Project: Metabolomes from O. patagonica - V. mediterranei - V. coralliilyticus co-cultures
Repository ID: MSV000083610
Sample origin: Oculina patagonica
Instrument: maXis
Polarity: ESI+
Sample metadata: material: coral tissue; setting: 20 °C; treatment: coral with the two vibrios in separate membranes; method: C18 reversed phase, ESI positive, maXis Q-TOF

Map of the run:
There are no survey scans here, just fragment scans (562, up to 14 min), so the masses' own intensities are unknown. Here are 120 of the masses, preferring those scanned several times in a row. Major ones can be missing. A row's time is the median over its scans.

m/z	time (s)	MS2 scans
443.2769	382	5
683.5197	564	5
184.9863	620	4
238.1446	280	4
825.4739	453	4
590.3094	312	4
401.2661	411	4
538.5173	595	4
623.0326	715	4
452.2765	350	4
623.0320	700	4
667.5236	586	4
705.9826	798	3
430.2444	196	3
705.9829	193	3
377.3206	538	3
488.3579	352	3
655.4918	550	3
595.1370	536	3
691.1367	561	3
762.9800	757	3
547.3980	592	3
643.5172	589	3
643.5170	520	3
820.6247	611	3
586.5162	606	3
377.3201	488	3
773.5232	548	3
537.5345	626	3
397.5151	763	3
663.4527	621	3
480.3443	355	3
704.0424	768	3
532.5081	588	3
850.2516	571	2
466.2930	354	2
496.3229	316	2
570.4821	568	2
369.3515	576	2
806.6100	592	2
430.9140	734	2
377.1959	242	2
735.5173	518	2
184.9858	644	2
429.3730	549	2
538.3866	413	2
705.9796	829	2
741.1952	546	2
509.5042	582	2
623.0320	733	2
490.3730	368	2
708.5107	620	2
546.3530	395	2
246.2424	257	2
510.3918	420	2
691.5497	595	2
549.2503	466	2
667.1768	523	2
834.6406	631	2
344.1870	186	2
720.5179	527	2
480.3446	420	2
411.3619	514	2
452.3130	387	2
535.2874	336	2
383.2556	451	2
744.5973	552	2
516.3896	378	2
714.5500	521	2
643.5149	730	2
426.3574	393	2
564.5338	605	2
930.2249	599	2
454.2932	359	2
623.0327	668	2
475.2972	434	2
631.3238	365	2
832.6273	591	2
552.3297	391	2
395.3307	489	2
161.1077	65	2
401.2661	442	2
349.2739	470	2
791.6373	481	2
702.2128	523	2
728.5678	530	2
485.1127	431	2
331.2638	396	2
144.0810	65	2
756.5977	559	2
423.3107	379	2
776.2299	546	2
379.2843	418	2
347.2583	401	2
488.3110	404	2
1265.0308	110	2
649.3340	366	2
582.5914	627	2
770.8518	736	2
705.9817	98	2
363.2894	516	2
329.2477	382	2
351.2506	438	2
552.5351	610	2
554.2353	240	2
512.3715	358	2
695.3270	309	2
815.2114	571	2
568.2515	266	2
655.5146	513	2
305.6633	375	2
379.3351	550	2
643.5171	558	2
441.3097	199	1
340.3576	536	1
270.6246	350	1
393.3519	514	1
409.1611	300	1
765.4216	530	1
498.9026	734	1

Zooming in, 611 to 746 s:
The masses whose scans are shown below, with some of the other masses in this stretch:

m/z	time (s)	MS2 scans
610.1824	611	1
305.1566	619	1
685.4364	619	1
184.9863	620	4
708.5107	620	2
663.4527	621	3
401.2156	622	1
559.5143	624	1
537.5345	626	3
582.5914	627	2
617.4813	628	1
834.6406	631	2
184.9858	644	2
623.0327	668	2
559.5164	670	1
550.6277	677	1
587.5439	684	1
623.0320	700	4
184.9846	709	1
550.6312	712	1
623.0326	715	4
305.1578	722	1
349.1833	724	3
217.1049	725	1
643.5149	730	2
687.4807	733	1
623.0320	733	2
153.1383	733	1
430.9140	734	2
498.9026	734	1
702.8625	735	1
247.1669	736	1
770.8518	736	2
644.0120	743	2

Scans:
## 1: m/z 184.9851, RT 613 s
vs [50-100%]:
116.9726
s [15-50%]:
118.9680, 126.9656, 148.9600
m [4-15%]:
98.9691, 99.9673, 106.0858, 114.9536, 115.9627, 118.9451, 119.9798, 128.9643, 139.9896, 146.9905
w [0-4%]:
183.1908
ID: Reads as inorganic or metal-containing ion. Estimated probability 0.80.

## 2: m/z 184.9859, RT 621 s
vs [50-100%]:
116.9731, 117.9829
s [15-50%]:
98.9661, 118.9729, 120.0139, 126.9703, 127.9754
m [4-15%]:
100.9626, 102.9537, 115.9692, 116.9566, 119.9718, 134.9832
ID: Reads as inorganic or metal-containing ion. Estimated probability 0.80.

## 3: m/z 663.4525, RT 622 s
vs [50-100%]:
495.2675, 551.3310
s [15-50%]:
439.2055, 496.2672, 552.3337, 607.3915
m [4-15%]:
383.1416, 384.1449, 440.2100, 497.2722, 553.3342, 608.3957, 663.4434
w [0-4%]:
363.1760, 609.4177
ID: Level 2: Tris(2,4-di-tert-butylphenyl)phosphate | C42H63O4P | [M+H]+ | CC(C)(C)c1cc(C(C)(C)C)ccc1OP(=O)(Oc1ccc(C(C)(C)C)cc1C(C)(C)C)Oc1ccc(C(C)(C)C)cc1C(C)(C)C.
Fragment ions: 383.1416 C22H24O4P+ | 439.2055 C26H32O4P+ | 495.2675 C30H40O4P+ (C12H24 lost) | 551.3310 C34H48O4P+ (C8H16 lost) | 607.3915 C38H56O4P+ (C4H8 lost)

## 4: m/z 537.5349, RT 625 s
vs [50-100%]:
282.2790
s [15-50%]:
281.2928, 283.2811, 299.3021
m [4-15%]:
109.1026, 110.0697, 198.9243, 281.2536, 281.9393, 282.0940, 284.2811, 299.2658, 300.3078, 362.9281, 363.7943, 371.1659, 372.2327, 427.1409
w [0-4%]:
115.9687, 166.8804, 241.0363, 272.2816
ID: Composition C34H69N2O2+; not identified further. This scan alone may not settle the call.

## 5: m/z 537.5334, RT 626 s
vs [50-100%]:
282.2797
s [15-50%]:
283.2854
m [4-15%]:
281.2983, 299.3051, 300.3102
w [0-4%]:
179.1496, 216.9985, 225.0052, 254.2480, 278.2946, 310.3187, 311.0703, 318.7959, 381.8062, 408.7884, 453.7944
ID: [M+H]+ of C34H68N2O2; a weak lead is N-[2-(hexadecanoylamino)ethyl]hexadecanamide, CCCCCCCCCCCCCCCC(=O)NCCNC(=O)CCCCCCCCCCCCCCC or something close to it. Estimated probability 0.59. Likely class: Fatty Acyls. This scan alone may not settle the call.
Fragment ions: 282.2797 C18H36NO+ | 299.3051 C18H39N2O+

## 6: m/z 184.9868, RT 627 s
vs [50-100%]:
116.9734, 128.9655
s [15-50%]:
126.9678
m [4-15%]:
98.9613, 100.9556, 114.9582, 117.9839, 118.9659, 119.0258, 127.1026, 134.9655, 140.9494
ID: Reads as inorganic or metal-containing ion. Estimated probability 0.80.

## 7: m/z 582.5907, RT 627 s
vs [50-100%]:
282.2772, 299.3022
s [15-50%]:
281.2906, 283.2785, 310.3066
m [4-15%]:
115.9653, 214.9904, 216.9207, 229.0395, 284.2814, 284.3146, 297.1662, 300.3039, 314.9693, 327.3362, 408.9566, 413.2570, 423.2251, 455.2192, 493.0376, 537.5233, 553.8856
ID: Tentative composition C36H76N3O2+. This scan alone may not settle the call. Much of the strong signal is not assigned to this ion.

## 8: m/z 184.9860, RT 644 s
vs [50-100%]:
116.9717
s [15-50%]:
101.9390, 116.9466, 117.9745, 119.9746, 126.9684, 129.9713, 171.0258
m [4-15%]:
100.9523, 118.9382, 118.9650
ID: Reads as inorganic or metal-containing ion. This scan alone may not settle the call. Estimated probability 0.78.

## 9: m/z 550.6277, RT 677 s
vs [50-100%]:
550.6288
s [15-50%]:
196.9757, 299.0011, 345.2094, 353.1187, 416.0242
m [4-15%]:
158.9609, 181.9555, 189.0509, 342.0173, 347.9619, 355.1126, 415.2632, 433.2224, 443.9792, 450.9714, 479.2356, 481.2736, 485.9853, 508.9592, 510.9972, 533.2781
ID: Tentative composition C38H80N+. Much of the strong signal is not assigned to this ion.

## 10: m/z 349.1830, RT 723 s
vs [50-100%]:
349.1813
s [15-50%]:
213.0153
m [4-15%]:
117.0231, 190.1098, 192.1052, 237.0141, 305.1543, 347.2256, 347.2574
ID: Tentative composition C18H23F2N4O+.

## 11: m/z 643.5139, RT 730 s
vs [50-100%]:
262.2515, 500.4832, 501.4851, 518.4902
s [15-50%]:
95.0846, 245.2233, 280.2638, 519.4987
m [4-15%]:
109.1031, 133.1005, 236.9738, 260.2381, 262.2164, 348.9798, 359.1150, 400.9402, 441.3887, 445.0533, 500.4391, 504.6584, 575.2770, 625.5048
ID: C36H72N2O5P+; most likely C36H71N2O5P as [M+H]+. No structure assigned. Estimated probability 0.86. Likely class: Sphingolipids. This scan alone may not settle the call.
Candidates for C36H71N2O5P [M+H]+, with the chance of each: CCCCCCCCCC=CCCC=CC(O)C(COP(=O)(O)CCN)NC(=O)CCCCCCCCCCCCCCC (0.39) | other (0.61)
Fragment ions: 95.0846 C7H11+ | 133.1005 C10H13+ | 245.2233 C13H29N2O2+ | 260.2381 C18H30N+ | 262.2164 C17H28NO+ | 262.2515 C18H32N+ | 280.2638 C18H34NO+ | 500.4832 C34H62NO+ | 518.4902 C34H64NO2+ (C2H8NO3P lost) | 625.5048 C36H70N2O4P+ (H2O lost)

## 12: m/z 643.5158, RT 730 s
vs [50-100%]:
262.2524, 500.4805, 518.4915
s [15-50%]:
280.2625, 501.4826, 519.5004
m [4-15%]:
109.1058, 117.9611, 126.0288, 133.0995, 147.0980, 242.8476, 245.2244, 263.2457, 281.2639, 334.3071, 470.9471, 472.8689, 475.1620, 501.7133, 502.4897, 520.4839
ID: Composition C36H72N2O5P+; not identified further. Estimated probability 0.98. Likely class: Sphingolipids.
Fragment ions: 245.2244 C13H29N2O2+ | 262.2524 C18H32N+ | 280.2625 C18H34NO+ | 518.4915 C34H64NO2+ (C2H8NO3P lost) | 520.4839 C30H67NO3P+ (C6H5NO2 lost)

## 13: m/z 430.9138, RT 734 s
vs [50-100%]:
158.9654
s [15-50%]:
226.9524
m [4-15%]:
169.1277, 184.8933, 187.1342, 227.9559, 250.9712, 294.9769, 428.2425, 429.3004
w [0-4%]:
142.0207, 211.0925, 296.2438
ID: Reads as salt cluster ion. Estimated probability 0.80.

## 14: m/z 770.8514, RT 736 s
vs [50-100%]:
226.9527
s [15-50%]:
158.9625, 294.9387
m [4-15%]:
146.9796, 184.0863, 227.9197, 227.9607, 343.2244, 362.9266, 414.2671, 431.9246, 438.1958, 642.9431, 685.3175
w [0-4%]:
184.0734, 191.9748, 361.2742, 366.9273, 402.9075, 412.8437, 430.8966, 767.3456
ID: Reads as salt cluster ion. Estimated probability 0.90.

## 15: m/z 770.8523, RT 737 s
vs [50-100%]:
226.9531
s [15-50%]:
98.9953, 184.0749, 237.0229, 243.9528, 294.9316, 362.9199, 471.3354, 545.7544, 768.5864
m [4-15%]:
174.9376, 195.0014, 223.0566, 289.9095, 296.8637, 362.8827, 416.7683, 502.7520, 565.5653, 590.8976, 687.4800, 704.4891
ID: Reads as salt cluster ion. This scan alone may not settle the call. Estimated probability 0.88.

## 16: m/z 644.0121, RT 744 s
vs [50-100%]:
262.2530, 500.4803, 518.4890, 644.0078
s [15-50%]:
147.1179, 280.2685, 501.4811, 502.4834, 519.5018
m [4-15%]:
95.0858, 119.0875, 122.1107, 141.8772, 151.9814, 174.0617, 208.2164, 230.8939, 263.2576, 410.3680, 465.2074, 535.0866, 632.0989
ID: Small ions: 147.1179 C11H15+, 95.0858 C7H11+.

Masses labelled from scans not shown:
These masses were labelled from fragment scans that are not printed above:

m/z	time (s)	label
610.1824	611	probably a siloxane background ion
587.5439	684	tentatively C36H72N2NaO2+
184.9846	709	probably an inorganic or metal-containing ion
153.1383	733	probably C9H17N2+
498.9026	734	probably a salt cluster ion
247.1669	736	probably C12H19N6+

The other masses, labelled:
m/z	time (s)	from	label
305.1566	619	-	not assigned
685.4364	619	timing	probably [M+Na]+ of the molecule that gives 663.4527 (putatively Tris(2,4-di-tert-butylphenyl)phosphate), usually a lab contaminant
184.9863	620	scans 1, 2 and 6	probably an inorganic or metal-containing ion
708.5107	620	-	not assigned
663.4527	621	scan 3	putatively Tris(2,4-di-tert-butylphenyl)phosphate, C42H63O4P [M+H]+, usually a lab contaminant
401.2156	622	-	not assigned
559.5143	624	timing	probably [M+Na]+ of the molecule that gives 537.5345 (tentatively N-[2-(hexadecanoylamino)ethyl]hexadecanamide or an isomer), usually a lab contaminant
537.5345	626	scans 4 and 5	tentatively N-[2-(hexadecanoylamino)ethyl]hexadecanamide or an isomer, C34H68N2O2 [M+H]+, usually a lab contaminant
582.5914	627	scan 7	tentatively C36H76N3O2+ (the spectrum may be mixed)
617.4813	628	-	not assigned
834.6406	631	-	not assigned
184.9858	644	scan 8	probably an inorganic or metal-containing ion
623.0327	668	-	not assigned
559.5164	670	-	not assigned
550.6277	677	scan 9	tentatively C38H80N+ (the spectrum may be mixed)
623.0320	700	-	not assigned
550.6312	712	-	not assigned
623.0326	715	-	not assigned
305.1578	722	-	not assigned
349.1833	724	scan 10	tentatively C18H23F2N4O+
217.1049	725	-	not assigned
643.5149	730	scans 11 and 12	probably C36H71N2O5P [M+H]+
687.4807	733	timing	probably [M+2Na-H]+ of the molecule that gives 643.5149 (C36H71N2O5P)
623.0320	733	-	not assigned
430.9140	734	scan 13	probably a salt cluster ion
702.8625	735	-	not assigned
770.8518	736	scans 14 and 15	probably a salt cluster ion
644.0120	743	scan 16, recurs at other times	not assigned (perhaps background, or a peak's tail)

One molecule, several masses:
- At 621 s, 2 masses probably come from one molecule, putatively Tris(2,4-di-tert-butylphenyl)phosphate (C42H63O4P), usually a lab contaminant: 663.4527 [M+H]+ and 685.4364 [M+Na]+.
- At 626 s, 2 masses probably come from one molecule, tentatively N-[2-(hexadecanoylamino)ethyl]hexadecanamide or an isomer (C34H68N2O2), usually a lab contaminant: 537.5345 [M+H]+ and 559.5143 [M+Na]+.
- At 730 s, 2 masses probably come from one molecule, C36H71N2O5P: 643.5149 [M+H]+ and 687.4807 [M+2Na-H]+.